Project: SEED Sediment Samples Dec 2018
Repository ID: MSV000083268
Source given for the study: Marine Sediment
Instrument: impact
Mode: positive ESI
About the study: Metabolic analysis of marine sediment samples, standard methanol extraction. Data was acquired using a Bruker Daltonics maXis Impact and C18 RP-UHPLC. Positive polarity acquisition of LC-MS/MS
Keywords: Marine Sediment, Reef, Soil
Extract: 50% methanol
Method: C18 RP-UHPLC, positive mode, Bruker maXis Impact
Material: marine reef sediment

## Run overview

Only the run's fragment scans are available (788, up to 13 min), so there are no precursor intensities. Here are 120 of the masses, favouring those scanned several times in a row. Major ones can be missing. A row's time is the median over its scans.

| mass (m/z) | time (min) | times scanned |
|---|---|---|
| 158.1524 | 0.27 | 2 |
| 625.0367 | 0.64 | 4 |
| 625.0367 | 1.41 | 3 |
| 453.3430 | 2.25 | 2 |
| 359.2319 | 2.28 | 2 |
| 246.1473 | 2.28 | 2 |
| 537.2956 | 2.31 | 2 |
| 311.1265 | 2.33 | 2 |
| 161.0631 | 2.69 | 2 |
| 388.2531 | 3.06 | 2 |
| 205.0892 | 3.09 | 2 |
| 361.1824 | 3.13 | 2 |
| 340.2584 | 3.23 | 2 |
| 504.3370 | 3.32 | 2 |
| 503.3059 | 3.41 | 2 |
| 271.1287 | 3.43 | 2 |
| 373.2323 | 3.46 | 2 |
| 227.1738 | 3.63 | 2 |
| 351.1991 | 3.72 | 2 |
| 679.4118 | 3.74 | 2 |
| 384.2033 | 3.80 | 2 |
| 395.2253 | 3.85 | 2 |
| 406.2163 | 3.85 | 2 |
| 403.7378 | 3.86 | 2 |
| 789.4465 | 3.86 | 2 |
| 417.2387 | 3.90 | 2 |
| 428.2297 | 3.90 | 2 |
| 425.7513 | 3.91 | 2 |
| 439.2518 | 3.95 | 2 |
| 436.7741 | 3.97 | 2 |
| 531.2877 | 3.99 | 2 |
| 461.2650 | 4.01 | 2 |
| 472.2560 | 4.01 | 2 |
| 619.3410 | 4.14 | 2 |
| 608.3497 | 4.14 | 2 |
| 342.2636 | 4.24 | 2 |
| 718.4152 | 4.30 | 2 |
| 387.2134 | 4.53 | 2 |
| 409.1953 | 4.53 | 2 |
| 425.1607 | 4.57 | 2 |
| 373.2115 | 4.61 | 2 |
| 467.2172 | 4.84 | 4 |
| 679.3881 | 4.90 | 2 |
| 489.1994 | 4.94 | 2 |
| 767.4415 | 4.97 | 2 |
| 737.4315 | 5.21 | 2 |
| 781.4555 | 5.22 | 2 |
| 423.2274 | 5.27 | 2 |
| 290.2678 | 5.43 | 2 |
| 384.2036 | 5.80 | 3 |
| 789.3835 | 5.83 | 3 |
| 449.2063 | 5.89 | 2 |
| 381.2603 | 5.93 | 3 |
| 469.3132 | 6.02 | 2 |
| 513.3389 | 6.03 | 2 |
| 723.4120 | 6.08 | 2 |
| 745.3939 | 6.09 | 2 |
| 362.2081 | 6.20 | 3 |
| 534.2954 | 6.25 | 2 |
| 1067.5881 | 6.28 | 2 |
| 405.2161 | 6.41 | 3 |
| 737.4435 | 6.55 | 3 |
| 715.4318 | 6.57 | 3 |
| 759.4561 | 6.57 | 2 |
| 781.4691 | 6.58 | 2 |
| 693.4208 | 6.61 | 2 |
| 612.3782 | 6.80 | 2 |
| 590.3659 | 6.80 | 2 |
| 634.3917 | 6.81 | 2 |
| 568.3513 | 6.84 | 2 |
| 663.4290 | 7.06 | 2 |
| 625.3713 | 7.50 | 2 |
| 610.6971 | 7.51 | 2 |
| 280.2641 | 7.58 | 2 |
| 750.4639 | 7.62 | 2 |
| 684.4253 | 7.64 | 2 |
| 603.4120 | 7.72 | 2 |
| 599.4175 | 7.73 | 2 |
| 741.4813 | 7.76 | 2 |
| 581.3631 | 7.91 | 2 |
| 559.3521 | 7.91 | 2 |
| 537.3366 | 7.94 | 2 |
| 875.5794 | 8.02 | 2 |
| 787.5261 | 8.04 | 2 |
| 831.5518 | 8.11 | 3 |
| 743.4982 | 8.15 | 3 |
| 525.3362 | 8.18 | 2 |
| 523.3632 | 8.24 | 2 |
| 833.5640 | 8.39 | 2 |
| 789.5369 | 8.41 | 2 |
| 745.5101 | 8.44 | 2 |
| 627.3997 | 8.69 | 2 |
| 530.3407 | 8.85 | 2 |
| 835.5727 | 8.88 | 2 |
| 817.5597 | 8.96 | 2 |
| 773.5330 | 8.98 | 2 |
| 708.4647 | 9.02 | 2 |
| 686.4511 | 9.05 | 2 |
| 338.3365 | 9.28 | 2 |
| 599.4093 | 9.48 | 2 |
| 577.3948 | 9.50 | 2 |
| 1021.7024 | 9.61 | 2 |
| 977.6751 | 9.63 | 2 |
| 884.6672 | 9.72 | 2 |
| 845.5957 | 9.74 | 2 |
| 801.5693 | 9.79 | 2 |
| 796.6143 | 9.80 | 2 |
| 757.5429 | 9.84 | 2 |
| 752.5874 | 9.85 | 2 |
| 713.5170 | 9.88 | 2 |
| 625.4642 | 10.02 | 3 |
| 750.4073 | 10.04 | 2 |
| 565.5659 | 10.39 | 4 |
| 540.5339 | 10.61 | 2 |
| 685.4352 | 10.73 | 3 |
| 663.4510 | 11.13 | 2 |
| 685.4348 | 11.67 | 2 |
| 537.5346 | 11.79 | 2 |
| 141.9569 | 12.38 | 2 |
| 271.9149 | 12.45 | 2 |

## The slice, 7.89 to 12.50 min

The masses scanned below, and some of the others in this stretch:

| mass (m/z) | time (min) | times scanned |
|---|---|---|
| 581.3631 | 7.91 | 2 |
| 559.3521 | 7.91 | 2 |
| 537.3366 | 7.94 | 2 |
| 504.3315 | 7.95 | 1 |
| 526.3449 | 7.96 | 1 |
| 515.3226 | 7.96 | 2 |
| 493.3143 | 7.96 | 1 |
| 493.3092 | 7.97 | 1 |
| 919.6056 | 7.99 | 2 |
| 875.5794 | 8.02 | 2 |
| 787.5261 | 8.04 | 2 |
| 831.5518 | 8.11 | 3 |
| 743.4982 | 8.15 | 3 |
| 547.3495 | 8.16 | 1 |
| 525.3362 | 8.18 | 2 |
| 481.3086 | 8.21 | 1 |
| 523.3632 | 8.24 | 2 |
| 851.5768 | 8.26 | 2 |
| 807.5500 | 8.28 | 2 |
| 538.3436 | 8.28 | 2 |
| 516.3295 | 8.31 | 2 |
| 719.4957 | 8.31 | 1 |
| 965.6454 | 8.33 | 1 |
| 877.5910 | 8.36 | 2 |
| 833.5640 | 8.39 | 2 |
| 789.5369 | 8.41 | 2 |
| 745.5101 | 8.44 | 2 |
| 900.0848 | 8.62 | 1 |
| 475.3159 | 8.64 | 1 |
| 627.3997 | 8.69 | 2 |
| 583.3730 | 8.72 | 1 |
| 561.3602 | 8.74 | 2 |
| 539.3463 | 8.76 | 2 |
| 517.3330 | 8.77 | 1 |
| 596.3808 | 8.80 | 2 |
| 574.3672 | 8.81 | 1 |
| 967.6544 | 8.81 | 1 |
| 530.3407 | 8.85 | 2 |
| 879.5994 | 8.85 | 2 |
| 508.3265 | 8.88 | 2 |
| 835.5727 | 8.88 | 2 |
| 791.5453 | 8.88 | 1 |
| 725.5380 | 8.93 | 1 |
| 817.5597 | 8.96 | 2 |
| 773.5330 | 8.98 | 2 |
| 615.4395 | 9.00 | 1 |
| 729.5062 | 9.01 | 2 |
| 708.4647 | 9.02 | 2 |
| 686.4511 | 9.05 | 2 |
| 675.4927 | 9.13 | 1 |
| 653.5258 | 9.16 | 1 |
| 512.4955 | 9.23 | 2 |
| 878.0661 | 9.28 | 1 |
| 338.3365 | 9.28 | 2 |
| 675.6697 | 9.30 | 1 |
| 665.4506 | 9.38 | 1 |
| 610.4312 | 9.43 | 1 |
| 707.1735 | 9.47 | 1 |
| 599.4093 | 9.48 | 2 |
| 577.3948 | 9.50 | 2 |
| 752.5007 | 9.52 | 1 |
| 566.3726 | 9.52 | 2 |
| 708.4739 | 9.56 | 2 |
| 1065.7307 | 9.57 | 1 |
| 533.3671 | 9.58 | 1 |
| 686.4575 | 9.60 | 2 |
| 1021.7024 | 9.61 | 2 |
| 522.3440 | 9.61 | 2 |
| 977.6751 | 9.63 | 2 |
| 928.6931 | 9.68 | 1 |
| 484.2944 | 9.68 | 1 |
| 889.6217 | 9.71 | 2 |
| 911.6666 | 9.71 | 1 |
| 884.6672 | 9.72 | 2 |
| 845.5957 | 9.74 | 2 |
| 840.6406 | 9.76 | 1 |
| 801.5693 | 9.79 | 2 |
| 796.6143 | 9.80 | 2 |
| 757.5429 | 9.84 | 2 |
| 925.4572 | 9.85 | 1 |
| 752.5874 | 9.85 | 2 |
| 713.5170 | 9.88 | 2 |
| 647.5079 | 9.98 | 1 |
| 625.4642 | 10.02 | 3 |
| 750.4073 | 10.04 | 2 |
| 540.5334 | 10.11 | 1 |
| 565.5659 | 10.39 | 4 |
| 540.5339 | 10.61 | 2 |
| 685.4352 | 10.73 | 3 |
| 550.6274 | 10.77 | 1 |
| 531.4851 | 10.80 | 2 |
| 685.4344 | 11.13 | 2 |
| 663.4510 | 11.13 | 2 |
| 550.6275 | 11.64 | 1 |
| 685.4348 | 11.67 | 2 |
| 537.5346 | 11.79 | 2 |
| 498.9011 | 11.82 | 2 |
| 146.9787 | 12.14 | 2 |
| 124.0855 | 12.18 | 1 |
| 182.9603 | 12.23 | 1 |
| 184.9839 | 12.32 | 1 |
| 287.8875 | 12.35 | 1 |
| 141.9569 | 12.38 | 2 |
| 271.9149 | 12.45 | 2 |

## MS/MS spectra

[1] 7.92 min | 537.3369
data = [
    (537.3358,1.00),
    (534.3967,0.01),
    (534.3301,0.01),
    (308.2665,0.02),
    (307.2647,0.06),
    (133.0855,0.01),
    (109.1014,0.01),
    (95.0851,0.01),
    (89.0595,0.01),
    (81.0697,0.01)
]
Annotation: Fragments with one fitting formula: 95.0851 C7H11+, 81.0697 C6H9+.

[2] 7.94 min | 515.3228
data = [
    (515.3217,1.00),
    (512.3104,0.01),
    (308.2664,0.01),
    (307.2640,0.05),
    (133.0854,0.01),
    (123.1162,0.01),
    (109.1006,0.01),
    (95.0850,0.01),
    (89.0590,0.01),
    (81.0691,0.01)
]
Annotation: Fragments with one fitting formula: 123.1162 C9H15+, 109.1006 C8H13+, 95.0850 C7H11+, 89.0590 C4H9O2+, 81.0691 C6H9+. Commonly read as 89.0590 (polyethylene glycol unit), though other structures fit.

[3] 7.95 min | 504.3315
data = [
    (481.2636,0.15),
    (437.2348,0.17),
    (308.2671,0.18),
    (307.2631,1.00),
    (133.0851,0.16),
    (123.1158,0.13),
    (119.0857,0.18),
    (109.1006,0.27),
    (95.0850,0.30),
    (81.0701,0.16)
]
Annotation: Fragments with one fitting formula: 133.0851 C6H13O3+, 123.1158 C9H15+, 109.1006 C8H13+, 95.0850 C7H11+. Commonly read as 133.0851 (polyethylene glycol unit), though other structures fit.

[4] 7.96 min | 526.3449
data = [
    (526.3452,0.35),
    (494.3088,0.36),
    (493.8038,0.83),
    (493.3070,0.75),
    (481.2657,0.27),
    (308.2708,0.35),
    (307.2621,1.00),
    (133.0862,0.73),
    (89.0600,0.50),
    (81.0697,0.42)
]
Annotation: Fragments with one fitting formula: 81.0697 C6H9+.

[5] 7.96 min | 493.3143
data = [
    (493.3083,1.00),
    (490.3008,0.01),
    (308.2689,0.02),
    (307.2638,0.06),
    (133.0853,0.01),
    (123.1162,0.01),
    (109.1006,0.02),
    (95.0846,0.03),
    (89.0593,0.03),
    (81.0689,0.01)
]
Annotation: Fragments with one fitting formula: 123.1162 C9H15+, 109.1006 C8H13+, 95.0846 C7H11+, 89.0593 C4H9O2+, 81.0689 C6H9+. Commonly read as 89.0593 (polyethylene glycol unit), though other structures fit.

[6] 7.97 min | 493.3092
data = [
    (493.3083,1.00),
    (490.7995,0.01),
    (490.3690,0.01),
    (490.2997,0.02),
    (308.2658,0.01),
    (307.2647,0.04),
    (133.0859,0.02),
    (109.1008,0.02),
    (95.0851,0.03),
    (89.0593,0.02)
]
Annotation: Fragments with one fitting formula: 95.0851 C7H11+, 89.0593 C4H9O2+. Commonly read as 89.0593 (polyethylene glycol unit), though other structures fit.

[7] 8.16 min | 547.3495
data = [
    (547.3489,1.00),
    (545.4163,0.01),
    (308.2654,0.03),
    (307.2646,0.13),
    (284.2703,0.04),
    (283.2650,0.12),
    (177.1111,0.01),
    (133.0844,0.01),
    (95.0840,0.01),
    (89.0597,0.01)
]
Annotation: Fragments with one fitting formula: 133.0844 C6H13O3+.

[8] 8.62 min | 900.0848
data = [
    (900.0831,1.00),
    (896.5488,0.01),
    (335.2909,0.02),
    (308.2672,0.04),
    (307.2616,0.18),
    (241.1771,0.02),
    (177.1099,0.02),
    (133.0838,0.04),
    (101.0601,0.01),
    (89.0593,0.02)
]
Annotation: Fragments with one fitting formula: 89.0593 C4H9O2+.

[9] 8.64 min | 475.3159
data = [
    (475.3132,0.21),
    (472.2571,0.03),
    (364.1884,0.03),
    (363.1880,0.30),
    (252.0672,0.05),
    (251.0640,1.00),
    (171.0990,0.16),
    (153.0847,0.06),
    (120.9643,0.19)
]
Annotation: Likely formula C23H49O6P ([M+Na]+, ion C23H49NaO6P+). Confidence 0.79.
Peak assignments:
- 171.0990: C9H15O3+
- 251.0640: C7H17NaO6P+
- 363.1880: C15H33NaO6P+
- 475.3132: C23H49NaO6P+ (precursor)

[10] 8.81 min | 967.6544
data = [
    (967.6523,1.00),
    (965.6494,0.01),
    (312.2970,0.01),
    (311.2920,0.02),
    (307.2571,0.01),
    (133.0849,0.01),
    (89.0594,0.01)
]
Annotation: Fragments with one fitting formula: 133.0849 C6H13O3+, 89.0594 C4H9O2+. Commonly read as 133.0849 (polyethylene glycol unit), 89.0594 (polyethylene glycol unit), though other structures fit.

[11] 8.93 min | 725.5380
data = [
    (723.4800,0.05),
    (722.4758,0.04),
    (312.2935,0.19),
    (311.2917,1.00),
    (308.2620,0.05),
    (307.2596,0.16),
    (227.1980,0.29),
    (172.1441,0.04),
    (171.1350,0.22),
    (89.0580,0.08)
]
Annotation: Best ion formula, uncertain: C38H77O12+. Another ion of the same compound would help confirm this. Confidence 0.55.
Peak assignments:
- 89.0580: C4H9O2+
- 227.1980: C14H27O2+
- 307.2596: C20H35O2+
- 311.2917: C20H39O2+

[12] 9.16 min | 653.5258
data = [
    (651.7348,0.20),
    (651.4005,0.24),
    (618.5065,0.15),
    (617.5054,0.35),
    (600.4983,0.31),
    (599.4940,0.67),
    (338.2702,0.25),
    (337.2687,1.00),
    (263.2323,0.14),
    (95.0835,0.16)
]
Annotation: Unassigned.

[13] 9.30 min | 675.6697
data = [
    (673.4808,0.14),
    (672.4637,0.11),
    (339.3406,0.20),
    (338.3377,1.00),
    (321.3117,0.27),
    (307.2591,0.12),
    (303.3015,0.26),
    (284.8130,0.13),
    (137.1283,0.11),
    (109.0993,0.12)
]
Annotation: Possibly a dimer of the ion at 338.3377.

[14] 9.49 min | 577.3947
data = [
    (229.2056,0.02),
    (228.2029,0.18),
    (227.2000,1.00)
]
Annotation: Best ion formula, uncertain: C30H57O10+. A better scan would help confirm this.

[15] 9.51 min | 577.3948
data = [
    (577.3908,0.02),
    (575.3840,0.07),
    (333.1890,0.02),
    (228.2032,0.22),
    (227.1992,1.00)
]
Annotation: Best ion formula, uncertain: C30H57O10+. A better scan would help confirm this. Confidence 0.82.
Structure candidates for C30H56O10 [M+H]+, most likely first:
- C=C(C)C(=O)OCCOCCOCCOCCOCCOCCOCCOC(=O)CCCCCCCCCCC (9%)
- CCCCCCCCCCCC(O)CC(=O)OC(CCCCCCC)CC(=O)OC1OC(CO)C(O)C(O)C1O (3%)
- something else (88%)
Peak assignments:
- 227.1992: C14H27O2+
- 577.3908: C30H57O10+ (precursor)

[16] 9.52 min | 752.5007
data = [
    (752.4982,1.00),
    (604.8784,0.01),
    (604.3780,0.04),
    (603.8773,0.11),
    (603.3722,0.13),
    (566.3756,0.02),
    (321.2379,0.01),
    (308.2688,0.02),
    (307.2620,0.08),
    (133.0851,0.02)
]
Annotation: Fragments with one fitting formula: 133.0851 C6H13O3+.

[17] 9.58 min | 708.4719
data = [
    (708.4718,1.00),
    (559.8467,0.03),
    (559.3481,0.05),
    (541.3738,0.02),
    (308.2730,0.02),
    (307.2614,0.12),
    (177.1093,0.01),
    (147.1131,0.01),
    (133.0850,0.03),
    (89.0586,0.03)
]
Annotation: Fragments with one fitting formula: 133.0850 C6H13O3+, 89.0586 C4H9O2+. Commonly read as 133.0850 (polyethylene glycol unit), 89.0586 (polyethylene glycol unit), though other structures fit.

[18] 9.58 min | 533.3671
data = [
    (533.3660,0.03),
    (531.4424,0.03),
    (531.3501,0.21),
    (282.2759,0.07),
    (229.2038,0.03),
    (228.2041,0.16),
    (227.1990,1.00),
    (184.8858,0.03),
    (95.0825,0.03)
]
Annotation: Likely formula C28H52O9 ([M+H]+, ion C28H53O9+). Confidence 0.72.
Structure candidates for C28H52O9 [M+H]+, most likely first:
- C=C(C)C(=O)OCCOCCOCCOCCOCCOCCOC(=O)CCCCCCCCCCC (13%)
- something else (87%)
Peak assignments:
- 227.1990: C14H27O2+
- 533.3660: C28H53O9+ (precursor)

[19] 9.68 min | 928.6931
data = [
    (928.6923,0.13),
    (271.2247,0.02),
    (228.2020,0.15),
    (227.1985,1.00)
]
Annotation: Likely formula C48H94O15 ([M+NH4]+, ion C48H98NO15+). Confidence 0.71.
Structure candidates for C48H94O15 [M+NH4]+, most likely first:
- CCCCCCCCCCCC(=O)OCCOCCOCCOCCOCCOCCOCCOCCOCCOCCOCCOCCOC(=O)CCCCCCCCCCC (41%)
- something else (59%)
Peak assignments:
- 227.1985: C14H27O2+
- 928.6923: C48H98NO15+ (precursor)

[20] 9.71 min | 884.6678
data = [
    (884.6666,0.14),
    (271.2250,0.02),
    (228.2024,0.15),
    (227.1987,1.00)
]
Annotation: Likely CCCCCCCCCCCC(=O)OCCOCCOCCOCCOCCOCCOCCOCCOCCOCCOCCOC(=O)CCCCCCCCCCC or a close isomer (C46H90O14, [M+NH4]+). Confidence 0.79. Likely class: Glycerolipids.
Peak assignments:
- 227.1987: C14H27O2+
- 884.6666: C46H94NO14+ (precursor)

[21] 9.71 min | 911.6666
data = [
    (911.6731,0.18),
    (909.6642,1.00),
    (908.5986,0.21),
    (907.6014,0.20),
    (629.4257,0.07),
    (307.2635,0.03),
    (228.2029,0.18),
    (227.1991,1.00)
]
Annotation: Best ion formula, uncertain: C48H95O15+. Another ion of the same compound would help confirm this.

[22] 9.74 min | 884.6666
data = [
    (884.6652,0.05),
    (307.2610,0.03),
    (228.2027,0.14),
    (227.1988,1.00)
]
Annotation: Likely CCCCCCCCCCCC(=O)OCCOCCOCCOCCOCCOCCOCCOCCOCCOCCOCCOC(=O)CCCCCCCCCCC or a close isomer (C46H90O14, [M+NH4]+). Confidence 0.79.
Peak assignments:
- 227.1988: C14H27O2+
- 884.6652: C46H94NO14+ (precursor)

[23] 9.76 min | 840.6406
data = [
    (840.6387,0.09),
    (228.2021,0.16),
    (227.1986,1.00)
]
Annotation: Likely CCCCCCCCCCCC(=O)OCCOCCOCCOCCOCCOCCOCCOCCOCCOCCOC(=O)CCCCCCCCCCC or a close isomer (C44H86O13, [M+NH4]+). Confidence 0.79.
Peak assignments:
- 227.1986: C14H27O2+
- 840.6387: C44H90NO13+ (precursor)

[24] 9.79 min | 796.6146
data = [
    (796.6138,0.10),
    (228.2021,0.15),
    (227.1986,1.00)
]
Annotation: Tentatively CCCCCCCCCCCC(=O)OCCOCCOCCOCCOCCOCCOCCOCCOCCOC(=O)CCCCCCCCCCC or a related isomer (C42H82O12, [M+NH4]+). Confidence 0.57.
Peak assignments:
- 227.1986: C14H27O2+
- 796.6138: C42H86NO12+ (precursor)

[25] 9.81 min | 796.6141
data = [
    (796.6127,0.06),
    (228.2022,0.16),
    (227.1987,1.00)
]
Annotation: Tentatively CCCCCCCCCCCC(=O)OCCOCCOCCOCCOCCOCCOCCOCCOCCOC(=O)CCCCCCCCCCC or a related isomer (C42H82O12, [M+NH4]+). Confidence 0.57.
Peak assignments:
- 227.1987: C14H27O2+
- 796.6127: C42H86NO12+ (precursor)

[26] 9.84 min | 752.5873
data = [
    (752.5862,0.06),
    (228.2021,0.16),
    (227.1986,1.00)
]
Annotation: Tentatively CCCCCCCCCCCC(=O)OCCOCCOCCOCCOCCOCCOCCOCCOC(=O)CCCCCCCCCCC or a related isomer (C40H78O11, [M+NH4]+). Confidence 0.67.
Peak assignments:
- 227.1986: C14H27O2+
- 752.5862: C40H82NO11+ (precursor)

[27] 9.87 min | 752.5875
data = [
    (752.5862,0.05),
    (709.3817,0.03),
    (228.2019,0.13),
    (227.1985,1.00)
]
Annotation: Likely CCCCCCCCCCCC(=O)OCCOCCOCCOCCOCCOCCOCCOCCOC(=O)CCCCCCCCCCC or a close isomer (C40H78O11, [M+NH4]+). Confidence 0.79.
Peak assignments:
- 227.1985: C14H27O2+
- 752.5862: C40H82NO11+ (precursor)

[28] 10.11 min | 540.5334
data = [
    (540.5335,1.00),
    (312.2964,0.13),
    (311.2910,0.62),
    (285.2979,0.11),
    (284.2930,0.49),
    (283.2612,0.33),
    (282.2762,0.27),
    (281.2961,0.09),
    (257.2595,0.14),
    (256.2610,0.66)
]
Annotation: Formula candidates: C34H70NO3+ 0.45.

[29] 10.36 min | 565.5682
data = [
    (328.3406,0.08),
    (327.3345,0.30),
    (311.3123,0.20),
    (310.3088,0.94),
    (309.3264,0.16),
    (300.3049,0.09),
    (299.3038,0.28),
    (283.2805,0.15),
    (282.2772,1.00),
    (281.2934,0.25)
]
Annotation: Likely N-[2-(hexadecanoylamino)ethyl]octadecanamide, CCCCCCCCCCCCCCCCCC(=O)NCCNC(=O)CCCCCCCCCCCCCCC or a close isomer (C36H72N2O2, [M+H]+). Confidence 0.73. Likely class: Fatty Acyls.
Peak assignments:
- 281.2934: C18H37N2+
- 282.2772: C18H36NO+
- 299.3038: C18H39N2O+
- 327.3345: C20H43N2O+

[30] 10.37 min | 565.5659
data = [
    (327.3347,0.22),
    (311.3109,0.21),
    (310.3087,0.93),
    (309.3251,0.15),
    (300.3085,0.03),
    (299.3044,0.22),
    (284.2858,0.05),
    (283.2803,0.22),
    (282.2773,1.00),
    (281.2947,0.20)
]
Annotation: Best ion formula, uncertain: C36H73N2O2+. This spectrum alone may not be enough to confirm it.

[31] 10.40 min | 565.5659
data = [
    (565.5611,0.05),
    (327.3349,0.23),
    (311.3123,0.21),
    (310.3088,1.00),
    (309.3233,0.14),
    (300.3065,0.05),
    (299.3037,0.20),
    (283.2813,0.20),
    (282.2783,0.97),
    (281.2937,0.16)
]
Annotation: The ion is C36H73N2O2+.

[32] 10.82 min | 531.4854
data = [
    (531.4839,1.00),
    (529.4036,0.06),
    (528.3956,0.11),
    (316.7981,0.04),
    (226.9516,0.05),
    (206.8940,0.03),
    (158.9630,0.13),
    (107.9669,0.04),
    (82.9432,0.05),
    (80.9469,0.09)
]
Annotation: The ion is C32H64N2NaO2+. Another ion of the same compound would help confirm this.

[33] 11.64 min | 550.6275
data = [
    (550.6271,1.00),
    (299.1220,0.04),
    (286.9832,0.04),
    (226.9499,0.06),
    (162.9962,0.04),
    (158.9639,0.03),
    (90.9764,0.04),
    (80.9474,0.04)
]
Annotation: Likely inorganic or metal-containing ion. Confidence 0.80.

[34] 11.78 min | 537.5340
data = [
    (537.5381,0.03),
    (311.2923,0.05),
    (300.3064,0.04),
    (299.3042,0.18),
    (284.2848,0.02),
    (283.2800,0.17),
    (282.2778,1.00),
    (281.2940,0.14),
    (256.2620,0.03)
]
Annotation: The ion is C34H69N2O2+.

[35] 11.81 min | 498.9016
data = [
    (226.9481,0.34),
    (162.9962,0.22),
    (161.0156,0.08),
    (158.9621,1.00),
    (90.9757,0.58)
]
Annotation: Likely salt cluster ion. Confidence 0.65.

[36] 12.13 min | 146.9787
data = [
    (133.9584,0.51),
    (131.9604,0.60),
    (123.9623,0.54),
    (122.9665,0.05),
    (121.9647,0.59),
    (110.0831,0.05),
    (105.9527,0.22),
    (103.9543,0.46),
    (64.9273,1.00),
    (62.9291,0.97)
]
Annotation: Likely inorganic or metal-containing ion. Confidence 0.80.

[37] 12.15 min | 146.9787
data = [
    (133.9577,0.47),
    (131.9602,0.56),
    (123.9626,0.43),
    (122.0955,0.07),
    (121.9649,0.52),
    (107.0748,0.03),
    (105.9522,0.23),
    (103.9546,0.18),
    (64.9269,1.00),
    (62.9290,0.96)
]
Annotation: Likely inorganic or metal-containing ion. Confidence 0.80.

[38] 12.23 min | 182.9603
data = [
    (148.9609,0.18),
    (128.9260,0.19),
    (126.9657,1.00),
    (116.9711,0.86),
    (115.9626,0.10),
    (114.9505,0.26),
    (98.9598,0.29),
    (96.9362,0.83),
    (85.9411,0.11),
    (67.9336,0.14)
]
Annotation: Likely inorganic or metal-containing ion. Confidence 0.80.

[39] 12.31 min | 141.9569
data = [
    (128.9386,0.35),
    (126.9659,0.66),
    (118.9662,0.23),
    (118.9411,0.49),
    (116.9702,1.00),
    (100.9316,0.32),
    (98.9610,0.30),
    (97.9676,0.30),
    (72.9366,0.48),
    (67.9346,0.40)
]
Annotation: Likely inorganic or metal-containing ion. Confidence 0.80.

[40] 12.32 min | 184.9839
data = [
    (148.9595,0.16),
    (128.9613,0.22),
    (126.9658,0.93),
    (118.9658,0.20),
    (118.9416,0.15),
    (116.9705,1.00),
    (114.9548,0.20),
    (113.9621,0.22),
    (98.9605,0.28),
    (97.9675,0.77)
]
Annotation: Likely inorganic or metal-containing ion. Confidence 0.80.

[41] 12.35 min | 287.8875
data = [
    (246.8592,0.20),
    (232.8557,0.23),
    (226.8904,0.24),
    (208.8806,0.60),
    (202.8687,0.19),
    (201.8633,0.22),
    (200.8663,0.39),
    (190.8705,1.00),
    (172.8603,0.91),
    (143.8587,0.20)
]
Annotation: Likely inorganic or metal-containing ion. Confidence 0.80.

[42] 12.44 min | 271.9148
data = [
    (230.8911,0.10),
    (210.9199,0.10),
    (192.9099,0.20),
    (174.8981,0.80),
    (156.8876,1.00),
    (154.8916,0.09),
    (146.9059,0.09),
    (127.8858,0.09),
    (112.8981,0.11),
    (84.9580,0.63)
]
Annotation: Likely inorganic or metal-containing ion. Confidence 0.80.

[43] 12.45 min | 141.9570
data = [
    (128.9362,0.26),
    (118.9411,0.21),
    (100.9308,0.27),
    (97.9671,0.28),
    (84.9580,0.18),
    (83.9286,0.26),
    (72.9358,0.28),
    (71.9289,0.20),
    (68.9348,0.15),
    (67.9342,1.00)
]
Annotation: Likely inorganic or metal-containing ion. Confidence 0.80.

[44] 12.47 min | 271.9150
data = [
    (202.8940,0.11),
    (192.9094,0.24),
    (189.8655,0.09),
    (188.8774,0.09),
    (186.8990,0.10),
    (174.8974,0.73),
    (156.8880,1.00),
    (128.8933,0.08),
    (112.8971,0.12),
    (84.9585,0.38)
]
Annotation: Likely inorganic or metal-containing ion. Confidence 0.80.

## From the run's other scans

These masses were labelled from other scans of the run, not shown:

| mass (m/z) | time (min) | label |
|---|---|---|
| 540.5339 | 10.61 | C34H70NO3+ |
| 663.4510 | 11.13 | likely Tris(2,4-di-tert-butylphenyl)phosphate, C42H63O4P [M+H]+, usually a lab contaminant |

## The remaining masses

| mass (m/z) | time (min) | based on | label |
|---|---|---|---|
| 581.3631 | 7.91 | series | probably an ethoxylated polymer, in a series 44.026 Da apart in neutral mass |
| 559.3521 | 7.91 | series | probably an ethoxylated polymer, in a series 44.026 Da apart in neutral mass |
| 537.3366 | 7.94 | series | probably an ethoxylated polymer, in a series 44.026 Da apart in neutral mass |
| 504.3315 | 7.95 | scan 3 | not assigned |
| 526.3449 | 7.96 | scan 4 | not assigned |
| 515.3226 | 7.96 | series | probably an ethoxylated polymer, in a series 44.026 Da apart in neutral mass |
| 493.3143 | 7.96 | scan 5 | not assigned |
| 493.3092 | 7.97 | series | probably an ethoxylated polymer, in a series 44.026 Da apart in neutral mass |
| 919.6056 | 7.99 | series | probably an ethoxylated polymer, in a series 44.026 Da apart in neutral mass |
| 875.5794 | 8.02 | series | probably an ethoxylated polymer, in a series 44.026 Da apart in neutral mass |
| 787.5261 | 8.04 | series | probably an ethoxylated polymer, in a series 44.026 Da apart in neutral mass |
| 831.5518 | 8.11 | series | probably an ethoxylated polymer, in a series 44.026 Da apart in neutral mass |
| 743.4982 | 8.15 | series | probably an ethoxylated polymer, in a series 44.026 Da apart in neutral mass |
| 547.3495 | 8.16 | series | probably an ethoxylated polymer, in a series 44.026 Da apart in neutral mass |
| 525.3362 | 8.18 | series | probably an ethoxylated polymer, in a series 44.026 Da apart in neutral mass |
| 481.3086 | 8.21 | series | probably an ethoxylated polymer, in a series 44.026 Da apart in neutral mass |
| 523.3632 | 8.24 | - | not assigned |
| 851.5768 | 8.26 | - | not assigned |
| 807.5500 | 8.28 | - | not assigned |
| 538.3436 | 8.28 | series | probably an ethoxylated polymer, in a series 44.026 Da apart in neutral mass |
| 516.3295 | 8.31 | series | probably an ethoxylated polymer, in a series 44.026 Da apart in neutral mass |
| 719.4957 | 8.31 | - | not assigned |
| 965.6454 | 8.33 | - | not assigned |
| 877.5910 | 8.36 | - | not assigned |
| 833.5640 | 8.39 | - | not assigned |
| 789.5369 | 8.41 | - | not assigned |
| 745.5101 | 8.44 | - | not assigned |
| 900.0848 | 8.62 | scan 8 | not assigned |
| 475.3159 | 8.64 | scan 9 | probably C23H49O6P [M+Na]+ |
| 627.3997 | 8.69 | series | probably an ethoxylated polymer, in a series 44.026 Da apart in neutral mass |
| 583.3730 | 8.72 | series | probably an ethoxylated polymer, in a series 44.026 Da apart in neutral mass |
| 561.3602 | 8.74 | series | probably an ethoxylated polymer, in a series 44.026 Da apart in neutral mass |
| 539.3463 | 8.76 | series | probably an ethoxylated polymer, in a series 44.026 Da apart in neutral mass |
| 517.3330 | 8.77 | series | probably an ethoxylated polymer, in a series 44.026 Da apart in neutral mass |
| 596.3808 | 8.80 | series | probably an ethoxylated polymer, in a series 44.026 Da apart in neutral mass |
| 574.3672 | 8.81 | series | probably an ethoxylated polymer, in a series 44.026 Da apart in neutral mass |
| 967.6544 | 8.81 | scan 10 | not assigned |
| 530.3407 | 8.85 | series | probably an ethoxylated polymer, in a series 44.026 Da apart in neutral mass |
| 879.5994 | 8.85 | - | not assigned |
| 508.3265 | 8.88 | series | probably an ethoxylated polymer, in a series 44.026 Da apart in neutral mass |
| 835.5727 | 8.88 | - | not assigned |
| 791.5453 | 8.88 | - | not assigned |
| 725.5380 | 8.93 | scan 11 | tentatively C38H77O12+ |
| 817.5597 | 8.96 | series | probably an ethoxylated polymer, in a series 44.026 Da apart in neutral mass |
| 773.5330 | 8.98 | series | probably an ethoxylated polymer, in a series 44.026 Da apart in neutral mass |
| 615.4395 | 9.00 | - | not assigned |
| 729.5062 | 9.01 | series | probably an ethoxylated polymer, in a series 44.026 Da apart in neutral mass |
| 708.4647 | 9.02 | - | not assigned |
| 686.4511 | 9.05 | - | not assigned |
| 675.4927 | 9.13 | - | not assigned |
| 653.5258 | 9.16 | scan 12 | not assigned |
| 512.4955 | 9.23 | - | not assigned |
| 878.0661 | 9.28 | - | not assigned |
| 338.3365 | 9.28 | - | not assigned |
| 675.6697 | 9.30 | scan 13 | not assigned |
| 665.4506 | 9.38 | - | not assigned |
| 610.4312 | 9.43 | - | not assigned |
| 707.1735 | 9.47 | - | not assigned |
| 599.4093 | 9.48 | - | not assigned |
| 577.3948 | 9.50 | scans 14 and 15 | tentatively C30H57O10+ |
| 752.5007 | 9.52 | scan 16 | not assigned |
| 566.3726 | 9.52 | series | probably an ethoxylated polymer, in a series 44.026 Da apart in neutral mass |
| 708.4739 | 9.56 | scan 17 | not assigned |
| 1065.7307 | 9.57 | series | probably an ethoxylated polymer, in a series 44.026 Da apart in neutral mass |
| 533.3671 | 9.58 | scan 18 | probably C28H52O9 [M+H]+ |
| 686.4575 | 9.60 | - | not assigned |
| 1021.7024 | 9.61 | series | probably an ethoxylated polymer, in a series 44.026 Da apart in neutral mass |
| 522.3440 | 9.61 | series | probably an ethoxylated polymer, in a series 44.026 Da apart in neutral mass |
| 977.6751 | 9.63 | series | probably an ethoxylated polymer, in a series 44.026 Da apart in neutral mass |
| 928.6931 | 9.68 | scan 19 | probably C48H94O15 [M+NH4]+ |
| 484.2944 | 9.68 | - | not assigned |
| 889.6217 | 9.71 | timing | probably [M+Na]+ of the molecule that gives 884.6672 (C46H90O14), usually a lab contaminant |
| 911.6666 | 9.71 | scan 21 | tentatively C48H95O15+ |
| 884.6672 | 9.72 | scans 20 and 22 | likely CCCCCCCCCCCC(=O)OCCOCCOCCOCCOCCOCCOCCOCCOCCOCCOCCOC(=O)CCCCCCCCCCC or an isomer, C46H90O14 [M+NH4]+, usually a lab contaminant |
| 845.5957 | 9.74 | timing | probably [M+Na]+ of the molecule that gives 840.6406 (C44H86O13), usually a lab contaminant |
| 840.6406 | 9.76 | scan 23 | likely CCCCCCCCCCCC(=O)OCCOCCOCCOCCOCCOCCOCCOCCOCCOCCOC(=O)CCCCCCCCCCC or an isomer, C44H86O13 [M+NH4]+, usually a lab contaminant |
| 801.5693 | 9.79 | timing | probably [M+Na]+ of the molecule that gives 796.6143 (C42H82O12), usually a lab contaminant |
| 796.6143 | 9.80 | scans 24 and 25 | tentatively CCCCCCCCCCCC(=O)OCCOCCOCCOCCOCCOCCOCCOCCOCCOC(=O)CCCCCCCCCCC or an isomer, C42H82O12 [M+NH4]+, usually a lab contaminant |
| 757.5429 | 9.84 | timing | probably [M+Na]+ of the molecule that gives 752.5874 (C40H78O11), usually a lab contaminant |
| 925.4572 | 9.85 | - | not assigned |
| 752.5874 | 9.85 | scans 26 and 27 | likely CCCCCCCCCCCC(=O)OCCOCCOCCOCCOCCOCCOCCOCCOC(=O)CCCCCCCCCCC or an isomer, C40H78O11 [M+NH4]+, usually a lab contaminant |
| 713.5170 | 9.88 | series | probably an ethoxylated polymer, in a series 44.026 Da apart in neutral mass |
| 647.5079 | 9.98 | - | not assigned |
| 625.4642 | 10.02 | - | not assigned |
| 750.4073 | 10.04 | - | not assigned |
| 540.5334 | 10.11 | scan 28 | not assigned |
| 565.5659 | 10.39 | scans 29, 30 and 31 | likely N-[2-(hexadecanoylamino)ethyl]octadecanamide or an isomer, C36H72N2O2 [M+H]+, usually a lab contaminant |
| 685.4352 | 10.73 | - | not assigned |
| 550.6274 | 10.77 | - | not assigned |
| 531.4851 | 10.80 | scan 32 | probably C32H64N2NaO2+ |
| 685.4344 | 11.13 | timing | probably [M+Na]+ of the molecule that gives 663.4510 (likely Tris(2,4-di-tert-butylphenyl)phosphate), usually a lab contaminant |
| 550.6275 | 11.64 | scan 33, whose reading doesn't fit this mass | not assigned |
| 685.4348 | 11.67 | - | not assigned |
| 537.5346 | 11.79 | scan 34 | probably C34H69N2O2+ |
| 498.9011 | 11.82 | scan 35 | probably a salt cluster ion |
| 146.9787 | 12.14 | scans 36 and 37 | probably an inorganic or metal-containing ion |
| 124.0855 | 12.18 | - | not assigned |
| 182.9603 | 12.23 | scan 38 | probably an inorganic or metal-containing ion |
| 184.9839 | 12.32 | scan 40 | probably an inorganic or metal-containing ion |
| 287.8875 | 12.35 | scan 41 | probably an inorganic or metal-containing ion |
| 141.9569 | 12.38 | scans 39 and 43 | probably an inorganic or metal-containing ion |
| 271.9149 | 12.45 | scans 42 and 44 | probably an inorganic or metal-containing ion |

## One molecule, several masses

- At 9.72 min, 2 masses probably come from one molecule, likely CCCCCCCCCCCC(=O)OCCOCCOCCOCCOCCOCCOCCOCCOCCOCCOCCOC(=O)CCCCCCCCCCC or an isomer (C46H90O14), usually a lab contaminant: 884.6672 [M+NH4]+ and 889.6217 [M+Na]+.
- At 9.76 min, 2 masses probably come from one molecule, likely CCCCCCCCCCCC(=O)OCCOCCOCCOCCOCCOCCOCCOCCOCCOCCOC(=O)CCCCCCCCCCC or an isomer (C44H86O13), usually a lab contaminant: 840.6406 [M+NH4]+ and 845.5957 [M+Na]+.
- At 9.80 min, 2 masses probably come from one molecule, tentatively CCCCCCCCCCCC(=O)OCCOCCOCCOCCOCCOCCOCCOCCOCCOC(=O)CCCCCCCCCCC or an isomer (C42H82O12), usually a lab contaminant: 796.6143 [M+NH4]+ and 801.5693 [M+Na]+.
- At 9.85 min, 2 masses probably come from one molecule, likely CCCCCCCCCCCC(=O)OCCOCCOCCOCCOCCOCCOCCOCCOC(=O)CCCCCCCCCCC or an isomer (C40H78O11), usually a lab contaminant: 752.5874 [M+NH4]+ and 757.5429 [M+Na]+.
- At 11.13 min, 2 masses probably come from one molecule, likely Tris(2,4-di-tert-butylphenyl)phosphate (C42H63O4P), usually a lab contaminant: 663.4510 [M+H]+ and 685.4344 [M+Na]+.